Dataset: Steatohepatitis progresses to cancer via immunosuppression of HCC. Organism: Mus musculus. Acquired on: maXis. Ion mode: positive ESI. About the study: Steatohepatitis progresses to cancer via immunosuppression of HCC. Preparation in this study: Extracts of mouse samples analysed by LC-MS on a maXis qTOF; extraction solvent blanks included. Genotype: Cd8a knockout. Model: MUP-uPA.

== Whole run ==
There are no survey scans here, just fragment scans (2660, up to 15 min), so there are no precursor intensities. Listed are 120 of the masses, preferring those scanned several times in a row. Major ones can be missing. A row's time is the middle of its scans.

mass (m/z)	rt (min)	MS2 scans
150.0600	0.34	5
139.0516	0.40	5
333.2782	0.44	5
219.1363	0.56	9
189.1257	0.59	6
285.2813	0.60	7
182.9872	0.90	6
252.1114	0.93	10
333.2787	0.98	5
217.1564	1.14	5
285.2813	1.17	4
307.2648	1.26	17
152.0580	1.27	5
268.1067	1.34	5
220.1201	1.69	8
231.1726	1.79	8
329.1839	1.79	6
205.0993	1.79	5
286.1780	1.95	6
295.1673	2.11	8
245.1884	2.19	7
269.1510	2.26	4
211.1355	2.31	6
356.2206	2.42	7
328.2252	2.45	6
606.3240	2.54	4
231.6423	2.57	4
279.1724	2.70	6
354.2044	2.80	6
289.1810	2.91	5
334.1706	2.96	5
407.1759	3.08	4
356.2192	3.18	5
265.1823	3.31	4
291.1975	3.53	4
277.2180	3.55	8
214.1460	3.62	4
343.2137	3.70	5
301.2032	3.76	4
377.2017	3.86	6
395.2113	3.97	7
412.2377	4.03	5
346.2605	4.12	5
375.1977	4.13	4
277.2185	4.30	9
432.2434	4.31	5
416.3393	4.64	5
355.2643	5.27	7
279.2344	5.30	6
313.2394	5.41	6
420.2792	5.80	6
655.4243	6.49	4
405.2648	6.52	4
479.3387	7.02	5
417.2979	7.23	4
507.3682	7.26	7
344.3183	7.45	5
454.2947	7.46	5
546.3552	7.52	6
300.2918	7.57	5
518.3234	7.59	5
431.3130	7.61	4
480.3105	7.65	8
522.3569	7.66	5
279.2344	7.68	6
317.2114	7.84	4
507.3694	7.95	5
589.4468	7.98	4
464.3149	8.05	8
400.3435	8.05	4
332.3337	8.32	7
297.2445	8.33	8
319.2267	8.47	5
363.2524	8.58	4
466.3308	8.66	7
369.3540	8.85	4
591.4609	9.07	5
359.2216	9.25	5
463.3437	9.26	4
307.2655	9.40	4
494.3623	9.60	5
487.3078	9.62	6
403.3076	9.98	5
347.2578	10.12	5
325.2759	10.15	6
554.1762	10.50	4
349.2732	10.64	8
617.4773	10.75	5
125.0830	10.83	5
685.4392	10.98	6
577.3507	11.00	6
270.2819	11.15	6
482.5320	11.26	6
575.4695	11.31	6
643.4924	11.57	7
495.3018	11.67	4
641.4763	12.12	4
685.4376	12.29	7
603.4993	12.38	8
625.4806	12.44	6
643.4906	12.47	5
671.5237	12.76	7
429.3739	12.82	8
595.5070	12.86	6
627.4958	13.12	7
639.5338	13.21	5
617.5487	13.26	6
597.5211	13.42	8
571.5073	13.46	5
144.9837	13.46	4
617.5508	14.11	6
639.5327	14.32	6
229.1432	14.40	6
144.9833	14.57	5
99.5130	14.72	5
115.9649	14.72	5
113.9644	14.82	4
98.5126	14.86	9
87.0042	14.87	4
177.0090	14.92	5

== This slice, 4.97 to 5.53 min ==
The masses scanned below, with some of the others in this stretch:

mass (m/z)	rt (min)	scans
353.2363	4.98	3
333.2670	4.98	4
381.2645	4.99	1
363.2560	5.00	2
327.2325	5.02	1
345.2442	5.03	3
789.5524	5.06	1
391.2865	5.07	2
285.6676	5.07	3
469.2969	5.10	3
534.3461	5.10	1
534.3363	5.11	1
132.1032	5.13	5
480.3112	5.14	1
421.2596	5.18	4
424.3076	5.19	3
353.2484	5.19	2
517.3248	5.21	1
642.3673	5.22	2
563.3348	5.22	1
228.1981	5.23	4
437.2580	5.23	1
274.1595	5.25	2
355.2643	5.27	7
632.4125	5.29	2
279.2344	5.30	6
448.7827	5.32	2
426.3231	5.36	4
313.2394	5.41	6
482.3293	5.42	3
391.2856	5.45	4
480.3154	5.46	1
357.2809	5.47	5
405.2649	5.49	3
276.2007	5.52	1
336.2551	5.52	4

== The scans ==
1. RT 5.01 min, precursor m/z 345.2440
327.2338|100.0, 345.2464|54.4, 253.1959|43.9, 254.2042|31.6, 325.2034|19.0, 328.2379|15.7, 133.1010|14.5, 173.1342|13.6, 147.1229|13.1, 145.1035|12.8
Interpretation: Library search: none. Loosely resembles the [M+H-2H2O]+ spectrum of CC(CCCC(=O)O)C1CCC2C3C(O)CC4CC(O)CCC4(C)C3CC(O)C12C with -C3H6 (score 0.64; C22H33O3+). Ranked ion formulas (unconfirmed): C19H34FO4+ 0.17. Mass differences fit H2O to 327.2338. By mass alone: 147.1229 C5H15N4O+.

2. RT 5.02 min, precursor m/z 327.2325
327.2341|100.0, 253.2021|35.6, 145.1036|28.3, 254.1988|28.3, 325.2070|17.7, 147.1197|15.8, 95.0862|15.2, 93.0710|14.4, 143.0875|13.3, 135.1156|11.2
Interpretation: Tentative composition C22H31O2+. Another ion of the same compound would help confirm this.

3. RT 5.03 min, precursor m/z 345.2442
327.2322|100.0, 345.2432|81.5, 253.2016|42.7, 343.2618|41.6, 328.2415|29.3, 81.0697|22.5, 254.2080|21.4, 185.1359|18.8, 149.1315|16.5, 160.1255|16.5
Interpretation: Tentative composition C22H33O3+.

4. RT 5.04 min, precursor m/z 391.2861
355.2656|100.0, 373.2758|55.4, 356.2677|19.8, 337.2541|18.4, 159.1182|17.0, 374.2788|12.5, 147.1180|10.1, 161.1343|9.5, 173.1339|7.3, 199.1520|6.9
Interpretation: [M+H-H2O]+ of C24H40O5; probably cholic acid, CC(CCC(=O)O)C1CCC2C3C(O)CC4CC(O)CCC4(C)C3CC(O)C12C or a near isomer. Confidence 0.76. Likely class: Steroids and steroid derivatives.
Annotated peaks:
  m/z 147.1180 C11H15+
  m/z 159.1182 C12H15+
  m/z 173.1339 C13H17+
  m/z 337.2541 C24H33O+ loss of 3 H2O
  m/z 355.2656 C24H35O2+ loss of 2 H2O
  m/z 373.2758 C24H37O3+ loss of H2O
Candidates, with the chance of each:
  cholic acid, CC(CCC(=O)O)C1CCC2C3C(O)CC4CC(O)CCC4(C)C3CC(O)C12C as [M+H-H2O]+: 36%
  CC(CCC(=O)O)C1CCC2C3CCC4CC(O)CCC4(C)C34OC4CC12C as [M+H]+: 4%
  3beta-Hydroxy-11-oxo-5beta-cholan-24-oic Acid, CC(CCC(=O)O)C1CCC2C3CCC4CC(O)CCC4(C)C3C(=O)CC12C as [M+H]+: 4%
  CC(CCC(=O)O)C1CCC2C3C(O)CC4CC(O)CCC4(C)C3C(O)CC12C as [M+H-H2O]+: 4%
  3alpha,12alpha,15alpha-Trihydroxy-5beta-cholan-24-oic Acid, CC(CCC(=O)O)C1CC(O)C2C3CCC4CC(O)CCC4(C)C3CC(O)C12C as [M+H-H2O]+: 4%
  none of these: 48%

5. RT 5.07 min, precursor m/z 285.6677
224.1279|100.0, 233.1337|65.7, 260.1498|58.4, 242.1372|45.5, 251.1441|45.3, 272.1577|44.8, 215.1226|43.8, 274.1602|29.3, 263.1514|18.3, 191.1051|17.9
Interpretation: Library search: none. No formula scored well.

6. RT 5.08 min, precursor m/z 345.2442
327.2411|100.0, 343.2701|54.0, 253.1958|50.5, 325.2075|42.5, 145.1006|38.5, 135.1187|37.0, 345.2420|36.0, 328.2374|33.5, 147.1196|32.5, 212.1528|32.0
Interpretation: Tentative composition C22H33O3+. A better scan would help confirm this. Much of the strong signal is not assigned to this ion.

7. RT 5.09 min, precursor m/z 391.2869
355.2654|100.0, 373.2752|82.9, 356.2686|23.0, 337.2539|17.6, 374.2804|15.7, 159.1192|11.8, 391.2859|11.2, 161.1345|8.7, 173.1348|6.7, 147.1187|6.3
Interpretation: [M+H-H2O]+ of C24H40O5; probably cholic acid, CC(CCC(=O)O)C1CCC2C3C(O)CC4CC(O)CCC4(C)C3CC(O)C12C or a near isomer. Confidence 0.75. Likely class: Steroids and steroid derivatives.
Annotated peaks:
  m/z 337.2539 C24H33O+ loss of 3 H2O
  m/z 355.2654 C24H35O2+ loss of 2 H2O
  m/z 373.2752 C24H37O3+ loss of H2O
  m/z 391.2859 C24H39O4+ precursor
Candidates, with the chance of each:
  cholic acid, CC(CCC(=O)O)C1CCC2C3C(O)CC4CC(O)CCC4(C)C3CC(O)C12C as [M+H-H2O]+: 36%
  CC(CCC(=O)O)C1CCC2C3CCC4CC(O)CCC4(C)C34OC4CC12C as [M+H]+: 4%
  3beta-Hydroxy-11-oxo-5beta-cholan-24-oic Acid, CC(CCC(=O)O)C1CCC2C3CCC4CC(O)CCC4(C)C3C(=O)CC12C as [M+H]+: 4%
  CC(CCC(=O)O)C1CCC2C3C(O)CC4CC(O)CCC4(C)C3C(O)CC12C as [M+H-H2O]+: 4%
  3alpha,12alpha,15alpha-Trihydroxy-5beta-cholan-24-oic Acid, CC(CCC(=O)O)C1CC(O)C2C3CCC4CC(O)CCC4(C)C3CC(O)C12C as [M+H-H2O]+: 4%
  none of these: 48%

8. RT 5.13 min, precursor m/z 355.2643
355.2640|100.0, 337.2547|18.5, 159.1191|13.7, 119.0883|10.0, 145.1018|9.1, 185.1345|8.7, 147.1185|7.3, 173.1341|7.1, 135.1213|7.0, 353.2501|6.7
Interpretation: Ion formula C24H35O2+; adduct and structure open. May be an in-source fragment.

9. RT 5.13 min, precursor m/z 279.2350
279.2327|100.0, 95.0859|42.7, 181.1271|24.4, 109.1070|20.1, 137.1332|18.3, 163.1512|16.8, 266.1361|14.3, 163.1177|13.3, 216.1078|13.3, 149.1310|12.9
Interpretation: Tentative composition C18H31O2+. A better scan would help confirm this.

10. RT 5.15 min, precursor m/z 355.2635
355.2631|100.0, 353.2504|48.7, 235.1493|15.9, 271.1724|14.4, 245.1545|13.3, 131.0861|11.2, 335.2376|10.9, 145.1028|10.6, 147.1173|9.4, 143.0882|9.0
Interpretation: Ion formula C24H35O2+; adduct and structure open. May be an in-source fragment.

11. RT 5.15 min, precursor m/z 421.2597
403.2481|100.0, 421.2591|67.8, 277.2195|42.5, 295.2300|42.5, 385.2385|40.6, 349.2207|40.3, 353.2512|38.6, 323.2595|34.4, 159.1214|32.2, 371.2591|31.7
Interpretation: Tentative composition C24H37O6+.

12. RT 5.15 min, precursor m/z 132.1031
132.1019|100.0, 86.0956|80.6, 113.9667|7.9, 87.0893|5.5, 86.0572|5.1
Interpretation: C6H14NO2+; most likely C6H13NO2 as [M+H]+. No structure assigned. Confidence 0.76. Likely class: Carboxylic acids and derivatives.
Annotated peaks:
  m/z 86.0956 C5H12N+ loss of CH2O2
  m/z 132.1019 C6H14NO2+ precursor

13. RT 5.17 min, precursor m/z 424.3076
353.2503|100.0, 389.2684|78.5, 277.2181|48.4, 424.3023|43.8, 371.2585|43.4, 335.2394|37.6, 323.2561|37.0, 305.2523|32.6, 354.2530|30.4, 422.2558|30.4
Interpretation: Tentative composition C24H42NO5+. Confidence 0.86. Likely class: Steroids and steroid derivatives.
Annotated peaks:
  m/z 277.2181 C18H29O2+ loss of C6H13NO3
  m/z 323.2561 C20H35O3+ loss of C4H7NO2
  m/z 335.2394 C24H31O+
  m/z 353.2503 C24H33O2+
  m/z 371.2585 C24H35O3+ loss of 2 H2O + NH3
  m/z 389.2684 C24H37O4+ loss of H2O + NH3
  m/z 424.3023 C24H42NO5+ precursor

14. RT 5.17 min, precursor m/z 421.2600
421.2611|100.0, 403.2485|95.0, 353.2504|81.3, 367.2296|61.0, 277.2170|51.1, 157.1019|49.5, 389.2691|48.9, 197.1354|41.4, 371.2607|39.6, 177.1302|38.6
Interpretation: Tentative composition C24H37O6+.

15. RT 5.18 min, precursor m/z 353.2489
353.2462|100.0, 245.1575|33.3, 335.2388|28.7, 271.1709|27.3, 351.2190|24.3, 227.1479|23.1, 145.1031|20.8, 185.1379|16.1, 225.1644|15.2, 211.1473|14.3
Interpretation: Tentative composition C24H33O2+.

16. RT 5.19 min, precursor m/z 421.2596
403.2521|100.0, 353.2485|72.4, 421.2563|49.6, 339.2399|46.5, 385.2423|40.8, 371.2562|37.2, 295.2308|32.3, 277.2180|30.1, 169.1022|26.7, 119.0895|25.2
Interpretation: Tentative composition C24H37O6+. A better scan would help confirm this.

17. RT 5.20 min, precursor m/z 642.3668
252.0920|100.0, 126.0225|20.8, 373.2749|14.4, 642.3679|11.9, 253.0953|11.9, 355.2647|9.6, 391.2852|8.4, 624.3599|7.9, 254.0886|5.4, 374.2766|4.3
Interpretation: Tentative composition C33H56NO9S+. Confidence 0.89.
Annotated peaks:
  m/z 126.0225 C2H8NO3S+
  m/z 252.0920 C9H18NO5S+
  m/z 254.0886 C8H16NO8+
  m/z 624.3599 C33H54NO8S+ loss of H2O
  m/z 642.3679 C33H56NO9S+ precursor

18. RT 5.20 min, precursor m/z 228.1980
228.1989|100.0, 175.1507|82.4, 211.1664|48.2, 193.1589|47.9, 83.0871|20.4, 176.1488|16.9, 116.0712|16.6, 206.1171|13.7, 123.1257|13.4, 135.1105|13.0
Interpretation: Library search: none. No formula scored well. By mass alone: 116.0712 C5H10NO2+, 83.0871 C6H11+.

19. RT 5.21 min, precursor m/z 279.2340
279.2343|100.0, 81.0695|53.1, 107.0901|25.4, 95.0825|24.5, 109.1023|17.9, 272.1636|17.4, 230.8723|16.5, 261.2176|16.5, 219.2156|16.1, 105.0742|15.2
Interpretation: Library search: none. No formula scored well. By mass alone: 109.1023 C8H13+.

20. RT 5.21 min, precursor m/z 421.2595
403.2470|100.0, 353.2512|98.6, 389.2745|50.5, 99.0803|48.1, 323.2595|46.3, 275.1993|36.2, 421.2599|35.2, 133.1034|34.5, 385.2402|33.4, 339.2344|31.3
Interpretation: Tentative composition C24H37O6+.

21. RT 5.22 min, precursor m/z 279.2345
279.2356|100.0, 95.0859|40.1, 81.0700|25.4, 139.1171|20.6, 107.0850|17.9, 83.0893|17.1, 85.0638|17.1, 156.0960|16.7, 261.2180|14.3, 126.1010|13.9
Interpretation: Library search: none. No formula scored well. By mass alone: 95.0859 C7H11+.

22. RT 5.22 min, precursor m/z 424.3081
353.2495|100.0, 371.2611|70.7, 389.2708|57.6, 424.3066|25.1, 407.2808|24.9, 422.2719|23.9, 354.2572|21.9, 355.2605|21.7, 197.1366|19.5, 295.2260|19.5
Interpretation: Tentative composition C24H42NO5+. Confidence 0.86. Likely class: Steroids and steroid derivatives.
Annotated peaks:
  m/z 295.2260 C18H31O3+ loss of C6H11NO2
  m/z 353.2495 C24H33O2+
  m/z 371.2611 C24H35O3+ loss of 2 H2O + NH3
  m/z 389.2708 C24H37O4+ loss of H2O + NH3
  m/z 407.2808 C24H39O5+ loss of NH3
  m/z 424.3066 C24H42NO5+ precursor
Candidates for C24H38O5 [M+NH4]+, with the chance of each:
  3-alpha-7-beta-12-keto, CC(CCC(=O)O)C1CCC2C3C(O)CC4CC(O)CCC4(C)C3CC(=O)C12C: 26%
  7-Ketodeoxycholic acid, CC(CCC(=O)O)C1CCC2C3C(=O)CC4CC(O)CCC4(C)C3CC(O)C12C: 15%
  none of these: 59%

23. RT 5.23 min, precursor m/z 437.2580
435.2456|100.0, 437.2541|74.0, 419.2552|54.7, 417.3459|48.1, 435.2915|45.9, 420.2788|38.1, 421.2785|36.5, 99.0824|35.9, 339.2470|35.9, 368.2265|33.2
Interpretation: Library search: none. No formula scored well.

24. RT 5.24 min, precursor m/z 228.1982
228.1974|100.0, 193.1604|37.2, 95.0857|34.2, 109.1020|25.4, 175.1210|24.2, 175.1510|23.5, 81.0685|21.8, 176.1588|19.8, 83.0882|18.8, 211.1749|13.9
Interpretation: Tentative composition C13H26NO2+. A better scan would help confirm this. Confidence 0.86.
Annotated peaks:
  m/z 81.0685 C6H9+ loss of C7H17NO2
  m/z 95.0857 C7H11+ loss of C6H15NO2
  m/z 109.1020 C8H13+ loss of C5H13NO2
  m/z 193.1604 C13H21O+ loss of H2O + NH3
  m/z 228.1974 C13H26NO2+ precursor

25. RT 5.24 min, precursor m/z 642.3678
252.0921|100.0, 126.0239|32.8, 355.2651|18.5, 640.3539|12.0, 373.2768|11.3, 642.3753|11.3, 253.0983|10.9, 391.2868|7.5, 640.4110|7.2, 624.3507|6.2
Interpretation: Tentative composition C33H56NO9S+. Confidence 0.89.
Annotated peaks:
  m/z 252.0921 C9H18NO5S+
  m/z 624.3507 C33H54NO8S+ loss of H2O

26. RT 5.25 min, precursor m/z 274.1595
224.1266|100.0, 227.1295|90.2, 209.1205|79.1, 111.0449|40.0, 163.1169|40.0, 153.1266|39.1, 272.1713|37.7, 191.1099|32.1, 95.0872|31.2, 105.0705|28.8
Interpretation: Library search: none. No formula scored well. By mass alone: 105.0705 C8H9+.

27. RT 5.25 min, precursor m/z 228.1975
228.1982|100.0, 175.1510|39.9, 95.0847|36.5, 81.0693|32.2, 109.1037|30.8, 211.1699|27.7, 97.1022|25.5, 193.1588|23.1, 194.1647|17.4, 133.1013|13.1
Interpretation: Tentative composition C13H26NO2+. Confidence 0.83.
Annotated peaks:
  m/z 81.0693 C6H9+ loss of C7H17NO2
  m/z 95.0847 C7H11+ loss of C6H15NO2
  m/z 97.1022 C7H13+ loss of C6H13NO2
  m/z 133.1013 C10H13+
  m/z 193.1588 C13H21O+ loss of H2O + NH3
  m/z 211.1699 C13H23O2+ loss of NH3
  m/z 228.1982 C13H26NO2+ precursor

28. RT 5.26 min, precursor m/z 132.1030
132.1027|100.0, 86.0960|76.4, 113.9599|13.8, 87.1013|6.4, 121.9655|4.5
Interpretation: Tentatively Leucine, CC(C)CC(N)C(=O)O or a related isomer (C6H13NO2, [M+H]+). Confidence 0.61. Likely class: Carboxylic acids and derivatives.
Annotated peaks:
  m/z 86.0960 C5H12N+ loss of CH2O2
  m/z 132.1027 C6H14NO2+ precursor

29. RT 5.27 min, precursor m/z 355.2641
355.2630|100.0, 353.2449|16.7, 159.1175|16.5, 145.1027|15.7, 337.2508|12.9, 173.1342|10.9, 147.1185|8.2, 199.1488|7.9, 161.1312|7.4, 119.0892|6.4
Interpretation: Ion formula C24H35O2+; adduct and structure open. May be an in-source fragment. Confidence 0.90.
Annotated peaks:
  m/z 145.1027 C11H13+
  m/z 159.1175 C12H15+ loss of C12H20O2
  m/z 161.1312 C12H17+ loss of C12H18O2
  m/z 173.1342 C13H17+ loss of C11H18O2
  m/z 199.1488 C15H19+ loss of C9H16O2
  m/z 337.2508 C24H33O+ loss of H2O
  m/z 355.2630 C24H35O2+ precursor

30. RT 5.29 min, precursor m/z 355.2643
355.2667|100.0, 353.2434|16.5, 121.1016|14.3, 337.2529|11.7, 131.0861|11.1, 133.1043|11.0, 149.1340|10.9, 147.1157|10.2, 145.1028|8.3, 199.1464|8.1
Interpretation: Tentative composition C24H35O2+. May be an in-source fragment.

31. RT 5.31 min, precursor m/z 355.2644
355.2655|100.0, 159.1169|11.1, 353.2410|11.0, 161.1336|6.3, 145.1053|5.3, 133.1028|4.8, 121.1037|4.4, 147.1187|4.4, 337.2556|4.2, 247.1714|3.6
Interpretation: Tentative composition C24H35O2+. May be an in-source fragment.

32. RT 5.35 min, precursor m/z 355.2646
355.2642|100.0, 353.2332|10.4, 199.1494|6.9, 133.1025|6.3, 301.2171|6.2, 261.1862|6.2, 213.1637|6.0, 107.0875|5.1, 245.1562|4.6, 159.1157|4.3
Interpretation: Tentative composition C24H35O2+. May be an in-source fragment. Confidence 0.89.
Annotated peaks:
  m/z 133.1025 C10H13+
  m/z 159.1157 C12H15+ loss of C12H20O2
  m/z 199.1494 C15H19+ loss of C9H16O2
  m/z 213.1637 C16H21+ loss of C8H14O2
  m/z 261.1862 C17H25O2+ loss of C7H10
  m/z 301.2171 C20H29O2+ loss of C4H6
  m/z 355.2642 C24H35O2+ precursor

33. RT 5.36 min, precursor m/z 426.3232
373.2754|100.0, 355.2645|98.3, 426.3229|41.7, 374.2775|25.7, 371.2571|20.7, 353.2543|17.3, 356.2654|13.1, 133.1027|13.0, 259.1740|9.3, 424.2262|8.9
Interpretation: Tentatively cholic acid, CC(CCC(=O)O)C1CCC2C3C(O)CC4CC(O)CCC4(C)C3CC(O)C12C or a related isomer (C24H40O5, [M+NH4]+). Confidence 0.56. Likely class: Steroids and steroid derivatives.
Annotated peaks:
  m/z 133.1027 C10H13+
  m/z 355.2645 C24H35O2+
  m/z 373.2754 C24H37O3+ loss of 2 H2O + NH3
  m/z 426.3229 C24H44NO5+ precursor
Candidates for C24H40O5 [M+NH4]+, with the chance of each:
  cholic acid, CC(CCC(=O)O)C1CCC2C3C(O)CC4CC(O)CCC4(C)C3CC(O)C12C: 10%
  1,3,12-Trihydroxycholan-24-oic acid, CC(CCC(=O)O)C1CCC2C3CCC4CC(O)CC(O)C4(C)C3CC(O)C12C: 8%
  1beta,3alpha,7alpha-Trihydroxy-5beta-cholan-24-oic Acid, CC(CCC(=O)O)C1CCC2C3C(O)CC4CC(O)CC(O)C4(C)C3CCC12C: 4%
  none of these: 78%

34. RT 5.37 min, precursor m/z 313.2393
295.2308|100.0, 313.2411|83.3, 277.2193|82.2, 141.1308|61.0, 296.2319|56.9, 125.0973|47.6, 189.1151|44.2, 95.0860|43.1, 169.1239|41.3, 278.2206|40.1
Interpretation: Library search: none. No formula scored well. Mass differences fit H2O to 295.2308, 2 H2O to 277.2193. By mass alone: 169.1239 C10H17O2+, 125.0973 C8H13O+, 95.0860 C7H11+.

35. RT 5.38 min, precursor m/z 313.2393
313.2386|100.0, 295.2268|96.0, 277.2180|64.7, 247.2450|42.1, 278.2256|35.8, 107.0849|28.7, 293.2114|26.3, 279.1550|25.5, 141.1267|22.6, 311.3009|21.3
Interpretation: Tentative composition C18H33O4+. Confidence 0.73.
Annotated peaks:
  m/z 107.0849 C8H11+
  m/z 141.1267 C9H17O+ loss of C9H16O3
  m/z 277.2180 C18H29O2+ loss of 2 H2O
  m/z 295.2268 C18H31O3+ loss of H2O
  m/z 313.2386 C18H33O4+ precursor

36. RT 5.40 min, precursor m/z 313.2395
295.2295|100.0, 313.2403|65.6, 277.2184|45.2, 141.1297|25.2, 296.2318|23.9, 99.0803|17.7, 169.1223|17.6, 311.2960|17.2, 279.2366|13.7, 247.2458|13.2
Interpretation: C18H33O4+; most likely C18H32O4 as [M+H]+. No structure assigned. A better scan would help confirm this. Confidence 0.73.
Annotated peaks:
  m/z 99.0803 C6H11O+
  m/z 169.1223 C10H17O2+ loss of C8H16O2
  m/z 277.2184 C18H29O2+ loss of 2 H2O
  m/z 295.2295 C18H31O3+ loss of H2O
  m/z 313.2403 C18H33O4+ precursor

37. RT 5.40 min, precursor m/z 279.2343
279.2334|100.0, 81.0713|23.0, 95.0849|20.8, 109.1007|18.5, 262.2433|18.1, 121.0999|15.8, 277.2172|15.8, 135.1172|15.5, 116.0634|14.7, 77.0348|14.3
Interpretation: Tentative composition C18H31O2+. A better scan would help confirm this.

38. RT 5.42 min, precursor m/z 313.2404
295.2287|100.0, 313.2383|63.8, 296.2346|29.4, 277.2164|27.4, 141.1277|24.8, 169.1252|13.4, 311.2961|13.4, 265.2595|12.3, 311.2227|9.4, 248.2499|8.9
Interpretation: Tentative composition C18H33O4+. A better scan would help confirm this. Confidence 0.85.
Annotated peaks:
  m/z 141.1277 C9H17O+ loss of C9H16O3
  m/z 277.2164 C18H29O2+ loss of 2 H2O
  m/z 295.2287 C18H31O3+ loss of H2O
  m/z 313.2383 C18H33O4+ precursor

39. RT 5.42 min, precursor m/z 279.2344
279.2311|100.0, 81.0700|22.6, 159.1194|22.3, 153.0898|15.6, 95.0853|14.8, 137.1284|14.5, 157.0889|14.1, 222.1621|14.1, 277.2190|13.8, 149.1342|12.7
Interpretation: Tentative composition C18H31O2+. A better scan would help confirm this.

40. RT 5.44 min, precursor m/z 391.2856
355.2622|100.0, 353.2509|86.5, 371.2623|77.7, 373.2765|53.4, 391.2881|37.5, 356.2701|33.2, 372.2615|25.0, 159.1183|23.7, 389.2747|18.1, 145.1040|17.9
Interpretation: Tentative composition C24H39O4+.

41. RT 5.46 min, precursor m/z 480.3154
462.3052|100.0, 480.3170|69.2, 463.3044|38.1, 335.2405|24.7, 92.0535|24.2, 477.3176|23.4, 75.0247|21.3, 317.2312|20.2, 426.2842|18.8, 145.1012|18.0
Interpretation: Tentative composition C27H46NO4S+. Confidence 0.59.
Annotated peaks:
  m/z 75.0247 C3H7S+
  m/z 92.0535 C3H10NS+
  m/z 145.1012 C11H13+
  m/z 317.2312 C21H33S+ loss of C6H13NO4
  m/z 335.2405 C21H35OS+ loss of C6H11NO3
  m/z 426.2842 C27H40NOS+ loss of 3 H2O
  m/z 462.3052 C27H44NO3S+ loss of H2O
  m/z 480.3170 C27H46NO4S+ precursor
Candidates for C27H45NO4S [M+H]+, with the chance of each:
  CSCCNC(=O)CCC(C)C1CCC2C3C(=O)CC4CC(O)CCC4(C)C3CC(O)C12C: 14%
  none of these: 86%

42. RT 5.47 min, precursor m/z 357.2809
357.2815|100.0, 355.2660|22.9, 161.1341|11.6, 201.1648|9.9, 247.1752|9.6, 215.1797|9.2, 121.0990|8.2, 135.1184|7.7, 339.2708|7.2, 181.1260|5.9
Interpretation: Tentative composition C24H37O2+.

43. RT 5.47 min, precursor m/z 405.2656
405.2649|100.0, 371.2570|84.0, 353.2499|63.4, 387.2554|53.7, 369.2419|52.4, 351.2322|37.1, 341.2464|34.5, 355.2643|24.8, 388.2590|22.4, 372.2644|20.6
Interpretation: Tentative composition C24H37O5+.

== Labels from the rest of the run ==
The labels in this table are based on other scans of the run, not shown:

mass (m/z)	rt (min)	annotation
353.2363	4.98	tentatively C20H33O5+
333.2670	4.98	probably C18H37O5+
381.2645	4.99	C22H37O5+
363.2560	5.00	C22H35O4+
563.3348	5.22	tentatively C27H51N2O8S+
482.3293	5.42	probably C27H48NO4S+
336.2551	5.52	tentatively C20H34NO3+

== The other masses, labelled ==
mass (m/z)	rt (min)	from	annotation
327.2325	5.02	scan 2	tentatively C22H31O2+
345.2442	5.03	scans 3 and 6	tentatively C22H33O3+
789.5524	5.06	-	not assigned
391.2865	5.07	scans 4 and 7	likely cholic acid or an isomer, C24H40O5 [M+H-H2O]+
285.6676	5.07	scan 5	not assigned
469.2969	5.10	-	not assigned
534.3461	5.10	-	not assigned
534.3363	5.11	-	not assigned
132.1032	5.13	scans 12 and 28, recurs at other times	tentatively Leucine or an isomer, C6H13NO2 [M+H]+ (perhaps background, or a peak's tail)
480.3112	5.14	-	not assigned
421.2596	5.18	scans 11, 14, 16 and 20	tentatively C24H37O6+
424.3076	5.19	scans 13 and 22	tentatively C24H42NO5+
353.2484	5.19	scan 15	tentatively C24H33O2+
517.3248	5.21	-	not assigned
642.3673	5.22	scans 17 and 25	tentatively C33H56NO9S+
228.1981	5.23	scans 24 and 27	tentatively C13H26NO2+
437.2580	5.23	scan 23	not assigned
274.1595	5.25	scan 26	not assigned
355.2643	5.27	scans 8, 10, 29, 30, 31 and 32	probably C24H35O2+
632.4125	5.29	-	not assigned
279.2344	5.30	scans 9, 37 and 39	tentatively C18H31O2+
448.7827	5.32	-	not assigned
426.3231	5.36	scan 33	tentatively cholic acid or an isomer, C24H40O5 [M+NH4]+
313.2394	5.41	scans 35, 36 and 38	probably C18H32O4 [M+H]+
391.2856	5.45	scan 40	tentatively C24H39O4+
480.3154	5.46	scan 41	tentatively C27H46NO4S+
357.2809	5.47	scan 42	tentatively C24H37O2+
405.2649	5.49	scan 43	tentatively C24H37O5+
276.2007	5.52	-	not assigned